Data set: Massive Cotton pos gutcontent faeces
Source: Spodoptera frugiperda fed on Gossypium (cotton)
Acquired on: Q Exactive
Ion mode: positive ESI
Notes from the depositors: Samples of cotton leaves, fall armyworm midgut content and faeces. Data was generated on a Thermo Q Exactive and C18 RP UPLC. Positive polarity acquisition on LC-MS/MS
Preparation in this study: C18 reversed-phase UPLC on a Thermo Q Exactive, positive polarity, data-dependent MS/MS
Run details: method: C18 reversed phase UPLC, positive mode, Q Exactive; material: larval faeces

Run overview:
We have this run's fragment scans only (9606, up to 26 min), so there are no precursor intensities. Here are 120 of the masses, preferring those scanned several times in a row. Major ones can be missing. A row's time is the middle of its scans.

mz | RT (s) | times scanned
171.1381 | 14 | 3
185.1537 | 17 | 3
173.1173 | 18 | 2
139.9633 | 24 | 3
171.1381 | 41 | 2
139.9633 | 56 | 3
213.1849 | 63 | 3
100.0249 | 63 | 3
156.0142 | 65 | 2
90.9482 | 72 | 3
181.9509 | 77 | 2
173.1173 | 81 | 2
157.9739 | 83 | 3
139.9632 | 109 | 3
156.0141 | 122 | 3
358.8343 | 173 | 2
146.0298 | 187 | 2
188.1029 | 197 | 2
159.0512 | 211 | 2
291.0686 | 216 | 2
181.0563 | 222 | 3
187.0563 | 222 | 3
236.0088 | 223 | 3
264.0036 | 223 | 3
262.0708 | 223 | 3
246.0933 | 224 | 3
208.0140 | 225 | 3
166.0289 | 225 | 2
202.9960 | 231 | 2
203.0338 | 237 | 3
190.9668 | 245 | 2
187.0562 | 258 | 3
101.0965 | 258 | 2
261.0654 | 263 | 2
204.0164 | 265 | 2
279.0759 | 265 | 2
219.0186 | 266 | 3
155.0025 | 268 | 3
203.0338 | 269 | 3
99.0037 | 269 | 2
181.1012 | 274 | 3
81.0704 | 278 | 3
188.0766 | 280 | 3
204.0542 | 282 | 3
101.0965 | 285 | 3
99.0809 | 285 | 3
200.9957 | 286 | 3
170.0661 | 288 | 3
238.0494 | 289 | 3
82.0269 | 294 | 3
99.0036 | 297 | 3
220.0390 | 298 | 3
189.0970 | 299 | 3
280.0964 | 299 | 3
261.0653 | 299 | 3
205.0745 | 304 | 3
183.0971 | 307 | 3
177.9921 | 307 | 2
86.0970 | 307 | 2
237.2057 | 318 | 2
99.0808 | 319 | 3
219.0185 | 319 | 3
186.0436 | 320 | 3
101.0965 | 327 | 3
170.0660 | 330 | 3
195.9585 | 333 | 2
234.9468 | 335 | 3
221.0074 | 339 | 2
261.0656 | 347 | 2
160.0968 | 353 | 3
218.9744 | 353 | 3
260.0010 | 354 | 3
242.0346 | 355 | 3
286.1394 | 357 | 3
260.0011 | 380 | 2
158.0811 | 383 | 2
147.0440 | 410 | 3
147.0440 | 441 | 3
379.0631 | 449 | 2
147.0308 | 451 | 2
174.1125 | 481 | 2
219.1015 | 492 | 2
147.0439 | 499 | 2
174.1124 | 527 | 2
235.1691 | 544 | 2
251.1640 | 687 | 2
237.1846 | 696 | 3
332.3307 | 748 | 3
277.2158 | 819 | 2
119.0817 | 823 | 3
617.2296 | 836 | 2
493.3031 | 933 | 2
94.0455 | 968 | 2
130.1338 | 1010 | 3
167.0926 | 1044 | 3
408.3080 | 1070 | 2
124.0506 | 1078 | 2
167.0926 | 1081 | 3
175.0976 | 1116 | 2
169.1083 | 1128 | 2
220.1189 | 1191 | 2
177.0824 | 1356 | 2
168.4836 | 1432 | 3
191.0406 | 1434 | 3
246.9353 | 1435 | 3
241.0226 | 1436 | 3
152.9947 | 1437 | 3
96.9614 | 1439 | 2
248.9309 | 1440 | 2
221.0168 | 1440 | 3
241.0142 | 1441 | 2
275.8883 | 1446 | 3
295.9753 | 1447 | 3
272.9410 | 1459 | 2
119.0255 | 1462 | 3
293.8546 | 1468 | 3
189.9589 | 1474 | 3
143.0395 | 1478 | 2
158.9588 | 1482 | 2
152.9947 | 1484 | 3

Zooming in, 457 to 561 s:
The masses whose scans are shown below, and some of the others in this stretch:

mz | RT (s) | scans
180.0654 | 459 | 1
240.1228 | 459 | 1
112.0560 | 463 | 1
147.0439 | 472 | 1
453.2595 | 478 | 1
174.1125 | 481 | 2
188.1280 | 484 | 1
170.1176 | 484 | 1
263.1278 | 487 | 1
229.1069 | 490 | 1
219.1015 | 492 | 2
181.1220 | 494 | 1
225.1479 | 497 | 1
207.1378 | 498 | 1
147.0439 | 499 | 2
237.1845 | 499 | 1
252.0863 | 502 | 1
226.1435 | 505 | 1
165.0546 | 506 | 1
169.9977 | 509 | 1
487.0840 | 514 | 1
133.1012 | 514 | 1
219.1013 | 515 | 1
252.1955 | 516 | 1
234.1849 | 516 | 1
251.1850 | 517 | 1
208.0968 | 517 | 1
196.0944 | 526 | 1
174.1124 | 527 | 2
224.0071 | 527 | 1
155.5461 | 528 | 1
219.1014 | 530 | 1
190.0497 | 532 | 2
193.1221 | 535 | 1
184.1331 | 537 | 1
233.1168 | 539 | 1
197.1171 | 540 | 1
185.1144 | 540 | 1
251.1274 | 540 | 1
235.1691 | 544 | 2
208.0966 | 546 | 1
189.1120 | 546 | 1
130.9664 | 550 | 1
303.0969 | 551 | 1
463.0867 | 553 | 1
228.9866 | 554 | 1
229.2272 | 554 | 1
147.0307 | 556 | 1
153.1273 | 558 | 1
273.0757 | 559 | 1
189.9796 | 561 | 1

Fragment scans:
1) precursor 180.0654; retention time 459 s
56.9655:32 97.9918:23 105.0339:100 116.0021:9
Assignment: The ion is C9H10NO3+. Estimated probability 1.00. Likely class: Benzene and substituted derivatives.
Peak assignments:
  105.0339 = C7H5O+

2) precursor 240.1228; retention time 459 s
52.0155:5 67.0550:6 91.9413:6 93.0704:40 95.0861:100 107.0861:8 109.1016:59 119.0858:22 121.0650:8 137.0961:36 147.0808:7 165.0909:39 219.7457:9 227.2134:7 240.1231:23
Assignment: The ion is C12H18NO4+. Estimated probability 1.00.
Peak assignments:
  67.0550 = C5H7+
  93.0704 = C7H9+
  95.0861 = C7H11+
  107.0861 = C8H11+
  109.1016 = C8H13+
  119.0858 = C9H11+
  121.0650 = C8H9O+
  137.0961 = C9H13O+
  147.0808 = C10H11O+
  165.0909 = C10H13O2+
  240.1231 = C12H18NO4+ (precursor)

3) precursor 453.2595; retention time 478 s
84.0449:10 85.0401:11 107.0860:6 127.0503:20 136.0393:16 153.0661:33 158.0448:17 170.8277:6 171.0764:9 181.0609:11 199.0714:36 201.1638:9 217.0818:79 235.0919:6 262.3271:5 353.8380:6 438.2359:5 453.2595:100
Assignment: Tentative formulas, best first: C23H37N2O7+ 0.61. If C23H37N2O7+: assigned product ions: 217.0818 C8H13N2O5+, 201.1638 C15H21+, 199.0714 C8H11N2O4+, 181.0609 C8H9N2O3+, 171.0764 C7H11N2O3+, 158.0448 C6H8NO4+, 153.0661 C7H9N2O2+, 136.0393 C7H6NO2+, 127.0503 C5H7N2O2+, 107.0860 C8H11+, 85.0401 C3H5N2O+, 84.0449 C4H6NO+. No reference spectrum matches.

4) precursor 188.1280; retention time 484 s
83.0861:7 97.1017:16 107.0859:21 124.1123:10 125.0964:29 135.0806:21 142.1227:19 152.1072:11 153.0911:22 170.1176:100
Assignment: [M+H]+ of C9H17NO3; best candidate, uncertain: 9-amino-9-oxononanoic acid, NC(=O)CCCCCCCC(=O)O. Estimated probability 0.52.
Structure candidates for C9H17NO3 [M+H]+, most likely first:
  9-amino-9-oxononanoic acid, NC(=O)CCCCCCCC(=O)O: 0.52
  8-amino-7-oxononanoic acid, CC(N)C(=O)CCCCCC(=O)O: 0.07
  8-amino-2-methyl-8-oxooctanoic acid, CC(CCCCCC(N)=O)C(=O)O: 0.05
  not listed: 0.36
Peak assignments:
  83.0861 = C6H11+
  97.1017 = C7H13+
  107.0859 = C8H11+
  124.1123 = C8H14N+
  125.0964 = C8H13O+
  135.0806 = C9H11O+
  142.1227 = C8H16NO+
  152.1072 = C9H14NO+
  153.0911 = C9H13O2+
  170.1176 = C9H16NO2+

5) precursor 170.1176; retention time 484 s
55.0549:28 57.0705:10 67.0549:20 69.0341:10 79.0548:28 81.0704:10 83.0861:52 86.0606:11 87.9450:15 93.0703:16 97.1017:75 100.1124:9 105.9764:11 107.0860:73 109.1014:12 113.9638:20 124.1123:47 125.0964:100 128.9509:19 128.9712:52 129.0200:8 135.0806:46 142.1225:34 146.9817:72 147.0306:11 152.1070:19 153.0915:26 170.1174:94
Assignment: Appears at about the same time as scan 4, and together they fit one molecule, C9H17NO3, as [M+H]+ there and [M+H-H2O]+ here. So this ion is probably C9H16NO2+.
Peak assignments:
  55.0549 = C4H7+
  57.0705 = C4H9+
  67.0549 = C5H7+
  69.0341 = C4H5O+
  79.0548 = C6H7+
  81.0704 = C6H9+
  83.0861 = C6H11+
  86.0606 = C4H8NO+
  93.0703 = C7H9+
  97.1017 = C7H13+
  100.1124 = C6H14N+
  107.0860 = C8H11+
  109.1014 = C8H13+
  124.1123 = C8H14N+
  125.0964 = C8H13O+
  135.0806 = C9H11O+
  142.1225 = C8H16NO+
  152.1070 = C9H14NO+
  153.0915 = C9H13O2+
  170.1174 = C9H16NO2+ (precursor)

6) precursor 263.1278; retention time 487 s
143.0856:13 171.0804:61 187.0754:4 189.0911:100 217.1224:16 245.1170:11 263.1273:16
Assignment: The ion is C15H19O4+. Estimated probability 1.00.
Peak assignments:
  143.0856 = C11H11+
  171.0804 = C12H11O+
  187.0754 = C12H11O2+
  189.0911 = C12H13O2+
  217.1224 = C14H17O2+
  245.1170 = C15H17O3+
  263.1273 = C15H19O4+ (precursor)

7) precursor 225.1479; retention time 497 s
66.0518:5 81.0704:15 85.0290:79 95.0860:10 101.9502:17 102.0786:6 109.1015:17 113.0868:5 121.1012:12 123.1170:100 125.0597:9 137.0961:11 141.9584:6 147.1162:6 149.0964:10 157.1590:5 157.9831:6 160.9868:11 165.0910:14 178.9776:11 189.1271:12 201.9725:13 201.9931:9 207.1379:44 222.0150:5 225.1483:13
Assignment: The ion is C13H21O3+. Estimated probability 1.00.
Peak assignments:
  81.0704 = C6H9+
  85.0290 = C4H5O2+
  95.0860 = C7H11+
  109.1015 = C8H13+
  121.1012 = C9H13+
  123.1170 = C9H15+
  125.0597 = C7H9O2+
  137.0961 = C9H13O+
  149.0964 = C10H13O+
  165.0910 = C10H13O2+
  189.1271 = C13H17O+
  207.1379 = C13H19O2+
  225.1483 = C13H21O3+ (precursor)

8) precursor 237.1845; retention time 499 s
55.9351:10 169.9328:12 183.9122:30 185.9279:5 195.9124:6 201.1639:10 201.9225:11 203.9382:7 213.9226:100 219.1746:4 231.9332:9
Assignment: Likely formula C15H24O2 ([M+H]+, ion C15H25O2+). Much of the strong signal is not assigned to this ion.

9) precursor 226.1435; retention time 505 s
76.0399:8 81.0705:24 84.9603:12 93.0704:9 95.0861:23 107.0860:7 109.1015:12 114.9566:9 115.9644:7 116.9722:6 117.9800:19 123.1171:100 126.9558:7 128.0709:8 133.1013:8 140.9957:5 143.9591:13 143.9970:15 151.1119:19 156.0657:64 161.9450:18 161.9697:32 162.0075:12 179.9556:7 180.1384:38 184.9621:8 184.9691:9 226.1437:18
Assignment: The ion is C12H20NO3+. Estimated probability 1.00.
Peak assignments:
  76.0399 = C2H6NO2+
  81.0705 = C6H9+
  93.0704 = C7H9+
  95.0861 = C7H11+
  107.0860 = C8H11+
  109.1015 = C8H13+
  123.1171 = C9H15+
  128.0709 = C6H10NO2+
  133.1013 = C10H13+
  151.1119 = C10H15O+
  156.0657 = C7H10NO3+
  180.1384 = C11H18NO+
  226.1437 = C12H20NO3+ (precursor)

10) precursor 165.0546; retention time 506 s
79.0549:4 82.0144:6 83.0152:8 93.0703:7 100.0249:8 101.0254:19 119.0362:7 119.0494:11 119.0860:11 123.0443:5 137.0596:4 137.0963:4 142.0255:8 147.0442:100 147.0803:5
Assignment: The ion is C9H9O3+. Estimated probability 1.00. Likely class: Cinnamic acids and derivatives.
Peak assignments:
  79.0549 = C6H7+
  93.0703 = C7H9+
  119.0494 = C8H7O+
  123.0443 = C7H7O2+
  137.0596 = C8H9O2+
  147.0442 = C9H7O2+

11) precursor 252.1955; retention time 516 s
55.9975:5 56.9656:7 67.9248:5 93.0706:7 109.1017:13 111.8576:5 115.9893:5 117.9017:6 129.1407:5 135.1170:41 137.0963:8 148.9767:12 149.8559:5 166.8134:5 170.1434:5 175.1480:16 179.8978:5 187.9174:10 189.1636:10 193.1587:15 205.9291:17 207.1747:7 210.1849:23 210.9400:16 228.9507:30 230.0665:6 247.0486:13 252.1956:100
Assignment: The ion is C15H26NO2+.

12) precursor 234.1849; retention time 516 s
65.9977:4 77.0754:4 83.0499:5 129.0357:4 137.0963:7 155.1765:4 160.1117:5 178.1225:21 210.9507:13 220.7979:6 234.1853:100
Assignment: Likely formula C15H23NO ([M+H]+, ion C15H24NO+). Estimated probability 0.80.
Structure candidates for C15H23NO [M+H]+, most likely first:
  2-(2,2,4,7-tetramethyl-3,4-dihydroquinolin-1-yl)ethanol, Cc1ccc2c(c1)N(CCO)C(C)(C)CC2C: 0.15
  not listed: 0.85
Peak assignments:
  65.9977 = C3NO+
  83.0499 = C5H7O+
  137.0963 = C9H13O+
  160.1117 = C11H14N+
  178.1225 = C11H16NO+
  234.1853 = C15H24NO+ (precursor)

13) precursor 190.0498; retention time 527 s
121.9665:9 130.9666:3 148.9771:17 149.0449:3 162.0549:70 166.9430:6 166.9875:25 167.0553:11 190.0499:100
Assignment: Likely formula C10H7NO3 ([M+H]+, ion C10H8NO3+). Estimated probability 0.96.
Structure candidates for C10H7NO3 [M+H]+, most likely first:
  Kynurenic acid, O=C(O)c1cc(=O)c2ccccc2[nH]1: 0.36
  8-hydroxy-2-quinolinecarboxylic acid, O=C(O)c1ccc2cccc(O)c2n1: 0.21
  not listed: 0.43
Peak assignments:
  162.0549 = C9H8NO2+
  190.0499 = C10H8NO3+ (precursor)

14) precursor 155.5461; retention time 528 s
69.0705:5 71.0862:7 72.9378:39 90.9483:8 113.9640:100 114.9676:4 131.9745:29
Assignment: Likely inorganic or metal-containing ion. Estimated probability 0.65.

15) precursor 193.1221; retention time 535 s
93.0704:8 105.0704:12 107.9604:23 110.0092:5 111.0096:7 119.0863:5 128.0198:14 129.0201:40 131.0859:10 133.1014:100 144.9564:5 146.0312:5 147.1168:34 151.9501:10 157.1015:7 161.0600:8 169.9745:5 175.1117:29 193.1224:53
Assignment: The ion is C12H17O2+. Estimated probability 1.00.
Peak assignments:
  93.0704 = C7H9+
  105.0704 = C8H9+
  119.0863 = C9H11+
  131.0859 = C10H11+
  133.1014 = C10H13+
  147.1168 = C11H15+
  157.1015 = C12H13+
  175.1117 = C12H15O+
  193.1224 = C12H17O2+ (precursor)

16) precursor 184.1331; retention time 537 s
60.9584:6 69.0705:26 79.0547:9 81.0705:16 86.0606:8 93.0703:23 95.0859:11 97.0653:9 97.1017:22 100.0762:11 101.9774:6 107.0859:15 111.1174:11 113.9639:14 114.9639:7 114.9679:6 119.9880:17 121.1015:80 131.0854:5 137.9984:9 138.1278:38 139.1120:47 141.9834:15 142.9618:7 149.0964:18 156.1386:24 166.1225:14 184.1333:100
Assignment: The ion is C10H18NO2+. Estimated probability 1.00.
Peak assignments:
  69.0705 = C5H9+
  79.0547 = C6H7+
  81.0705 = C6H9+
  86.0606 = C4H8NO+
  93.0703 = C7H9+
  95.0859 = C7H11+
  97.0653 = C6H9O+
  97.1017 = C7H13+
  100.0762 = C5H10NO+
  107.0859 = C8H11+
  111.1174 = C8H15+
  121.1015 = C9H13+
  131.0854 = C10H11+
  138.1278 = C9H16N+
  139.1120 = C9H15O+
  149.0964 = C10H13O+
  156.1386 = C9H18NO+
  166.1225 = C10H16NO+
  184.1333 = C10H18NO2+ (precursor)

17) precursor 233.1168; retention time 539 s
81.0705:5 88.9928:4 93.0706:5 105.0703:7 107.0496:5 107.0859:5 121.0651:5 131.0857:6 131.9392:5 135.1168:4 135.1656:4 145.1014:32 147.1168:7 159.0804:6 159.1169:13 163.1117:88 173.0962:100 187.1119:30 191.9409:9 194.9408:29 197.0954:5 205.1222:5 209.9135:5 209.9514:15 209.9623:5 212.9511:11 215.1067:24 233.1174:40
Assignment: The ion is C14H17O3+. Estimated probability 1.00.
Peak assignments:
  81.0705 = C6H9+
  93.0706 = C7H9+
  105.0703 = C8H9+
  107.0496 = C7H7O+
  107.0859 = C8H11+
  121.0651 = C8H9O+
  131.0857 = C10H11+
  135.1168 = C10H15+
  145.1014 = C11H13+
  147.1168 = C11H15+
  159.0804 = C11H11O+
  159.1169 = C12H15+
  163.1117 = C11H15O+
  173.0962 = C12H13O+
  187.1119 = C13H15O+
  205.1222 = C13H17O2+
  215.1067 = C14H15O2+
  233.1174 = C14H17O3+ (precursor)

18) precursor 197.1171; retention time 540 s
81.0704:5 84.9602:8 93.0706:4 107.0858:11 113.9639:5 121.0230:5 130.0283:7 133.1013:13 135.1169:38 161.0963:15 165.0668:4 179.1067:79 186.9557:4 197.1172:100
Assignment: Level 3: C11H16O3 | [M+H]+ | Loliolide or isomer | CC1(C)CC(O)CC2(C)OC(=O)C=C12. Class: Organoheterocyclic compounds > Benzofurans.
Peak assignments:
  81.0704 = C6H9+
  93.0706 = C7H9+
  107.0858 = C8H11+
  133.1013 = C10H13+
  135.1169 = C10H15+
  161.0963 = C11H13O+
  179.1067 = C11H15O2+
  197.1172 = C11H17O3+ (precursor)

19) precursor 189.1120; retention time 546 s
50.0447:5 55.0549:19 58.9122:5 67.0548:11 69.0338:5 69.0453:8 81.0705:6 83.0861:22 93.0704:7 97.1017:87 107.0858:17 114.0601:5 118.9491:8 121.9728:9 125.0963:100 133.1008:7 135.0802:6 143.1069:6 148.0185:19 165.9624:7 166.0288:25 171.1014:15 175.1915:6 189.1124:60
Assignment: Likely formula C9H16O4 ([M+H]+, ion C9H17O4+). Estimated probability 0.94.
Structure candidates for C9H16O4 [M+H]+, most likely first:
  Azelaic acid, O=C(O)CCCCCCCC(=O)O: 0.49
  3-ethylheptanedioic acid, CCC(CCCC(=O)O)CC(=O)O: 0.03
  3,4-dimethylheptanedioic acid, CC(CCC(=O)O)C(C)CC(=O)O: 0.03
  not listed: 0.45
Peak assignments:
  55.0549 = C4H7+
  67.0548 = C5H7+
  69.0338 = C4H5O+
  81.0705 = C6H9+
  83.0861 = C6H11+
  93.0704 = C7H9+
  97.1017 = C7H13+
  107.0858 = C8H11+
  125.0963 = C8H13O+
  135.0802 = C9H11O+
  143.1069 = C8H15O2+
  171.1014 = C9H15O3+
  189.1124 = C9H17O4+ (precursor)

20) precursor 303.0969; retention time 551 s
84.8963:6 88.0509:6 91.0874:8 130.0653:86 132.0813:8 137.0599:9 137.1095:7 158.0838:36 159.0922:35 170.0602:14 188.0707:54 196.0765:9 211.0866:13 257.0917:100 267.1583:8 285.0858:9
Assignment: Likely formula C15H14N2O5 ([M+H]+, ion C15H15N2O5+). Estimated probability 0.98.
Structure candidates for C15H14N2O5 [M+H]+, most likely first:
  O=C(O)C=CC(=O)NC(Cc1c[nH]c2ccccc12)C(=O)O (in silico): 0.12
  not listed: 0.88
Peak assignments:
  130.0653 = C9H8N+
  132.0813 = C9H10N+
  137.0599 = C8H9O2+
  158.0838 = C10H10N2+•
  159.0922 = C10H11N2+
  170.0602 = C11H8NO+
  188.0707 = C11H10NO2+
  196.0765 = C13H10NO+
  211.0866 = C13H11N2O+

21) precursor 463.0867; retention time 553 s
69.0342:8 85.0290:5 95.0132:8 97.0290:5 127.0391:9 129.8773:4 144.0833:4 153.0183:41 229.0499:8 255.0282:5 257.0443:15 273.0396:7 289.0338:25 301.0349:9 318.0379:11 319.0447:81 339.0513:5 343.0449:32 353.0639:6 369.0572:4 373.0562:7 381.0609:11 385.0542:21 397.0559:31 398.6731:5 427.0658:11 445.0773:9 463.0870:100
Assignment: The ion is C21H19O12+. Estimated probability 1.00.
Peak assignments:
  69.0342 = C4H5O+
  85.0290 = C4H5O2+
  95.0132 = C5H3O2+
  97.0290 = C5H5O2+
  127.0391 = C6H7O3+
  153.0183 = C7H5O4+
  229.0499 = C13H9O4+
  257.0443 = C14H9O5+
  273.0396 = C14H9O6+
  301.0349 = C15H9O7+
  318.0379 = C15H10O8+•
  319.0447 = C15H11O8+
  339.0513 = C18H11O7+
  343.0449 = C17H11O8+
  373.0562 = C18H13O9+
  381.0609 = C20H13O8+
  397.0559 = C20H13O9+
  427.0658 = C21H15O10+
  445.0773 = C21H17O11+
  463.0870 = C21H19O12+ (precursor)

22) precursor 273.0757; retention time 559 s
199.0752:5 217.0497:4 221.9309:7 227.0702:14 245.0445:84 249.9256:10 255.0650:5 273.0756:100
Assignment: Likely formula C15H12O5 ([M+H]+, ion C15H13O5+). Estimated probability 0.86.
Peak assignments:
  199.0752 = C13H11O2+
  217.0497 = C12H9O4+
  227.0702 = C14H11O3+
  245.0445 = C13H9O5+
  255.0650 = C15H11O4+
  273.0756 = C15H13O5+ (precursor)

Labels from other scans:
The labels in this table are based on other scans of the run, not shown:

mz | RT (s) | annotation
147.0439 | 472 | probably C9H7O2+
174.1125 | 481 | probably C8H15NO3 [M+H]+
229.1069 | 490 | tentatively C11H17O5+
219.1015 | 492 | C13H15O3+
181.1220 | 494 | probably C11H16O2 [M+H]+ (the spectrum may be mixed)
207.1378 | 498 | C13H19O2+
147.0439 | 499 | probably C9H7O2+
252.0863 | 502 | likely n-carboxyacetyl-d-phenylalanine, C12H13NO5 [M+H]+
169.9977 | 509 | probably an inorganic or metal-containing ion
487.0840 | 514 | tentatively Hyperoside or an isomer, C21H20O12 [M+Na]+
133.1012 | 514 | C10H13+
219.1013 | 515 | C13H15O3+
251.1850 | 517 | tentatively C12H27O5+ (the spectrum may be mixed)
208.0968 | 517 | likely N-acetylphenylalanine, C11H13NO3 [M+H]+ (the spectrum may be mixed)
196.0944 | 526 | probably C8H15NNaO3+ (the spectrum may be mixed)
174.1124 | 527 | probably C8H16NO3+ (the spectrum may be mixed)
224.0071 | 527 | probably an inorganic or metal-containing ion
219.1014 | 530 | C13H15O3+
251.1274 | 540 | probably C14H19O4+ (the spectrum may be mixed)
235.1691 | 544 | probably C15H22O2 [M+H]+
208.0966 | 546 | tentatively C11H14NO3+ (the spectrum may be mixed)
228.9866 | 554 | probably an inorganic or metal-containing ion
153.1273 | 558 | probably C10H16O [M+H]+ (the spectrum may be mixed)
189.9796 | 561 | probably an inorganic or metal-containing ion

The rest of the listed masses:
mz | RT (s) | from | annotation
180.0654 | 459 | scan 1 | C9H10NO3+
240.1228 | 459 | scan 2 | C12H18NO4+
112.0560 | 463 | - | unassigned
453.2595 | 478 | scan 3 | unassigned
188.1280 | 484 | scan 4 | tentatively 9-amino-9-oxononanoic acid, C9H17NO3 [M+H]+
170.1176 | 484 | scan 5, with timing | probably [M+H-H2O]+ of the molecule that gives 188.1280 (tentatively 9-amino-9-oxononanoic acid)
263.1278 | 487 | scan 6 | C15H19O4+
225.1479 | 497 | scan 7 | C13H21O3+
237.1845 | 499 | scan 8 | probably C15H24O2 [M+H]+ (the spectrum may be mixed)
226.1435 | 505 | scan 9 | C12H20NO3+
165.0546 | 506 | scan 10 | C9H9O3+
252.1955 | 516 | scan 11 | probably C15H26NO2+
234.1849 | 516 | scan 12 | probably C15H23NO [M+H]+
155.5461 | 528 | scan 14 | probably an inorganic or metal-containing ion
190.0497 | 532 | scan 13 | probably C10H7NO3 [M+H]+
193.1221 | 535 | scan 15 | C12H17O2+
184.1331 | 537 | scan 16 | C10H18NO2+
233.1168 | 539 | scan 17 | C14H17O3+
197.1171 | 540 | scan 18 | tentatively Loliolide or an isomer, C11H16O3 [M+H]+
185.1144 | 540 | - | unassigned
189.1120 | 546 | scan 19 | probably C9H16O4 [M+H]+
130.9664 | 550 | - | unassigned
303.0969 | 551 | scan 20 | probably C15H14N2O5 [M+H]+
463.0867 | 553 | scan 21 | C21H19O12+
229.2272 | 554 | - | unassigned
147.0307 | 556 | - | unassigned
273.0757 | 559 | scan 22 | probably C15H12O5 [M+H]+

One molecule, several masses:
- At 484 s, 2 masses probably come from one molecule, tentatively 9-amino-9-oxononanoic acid (C9H17NO3): 188.1280 [M+H]+ and 170.1176 [M+H-H2O]+.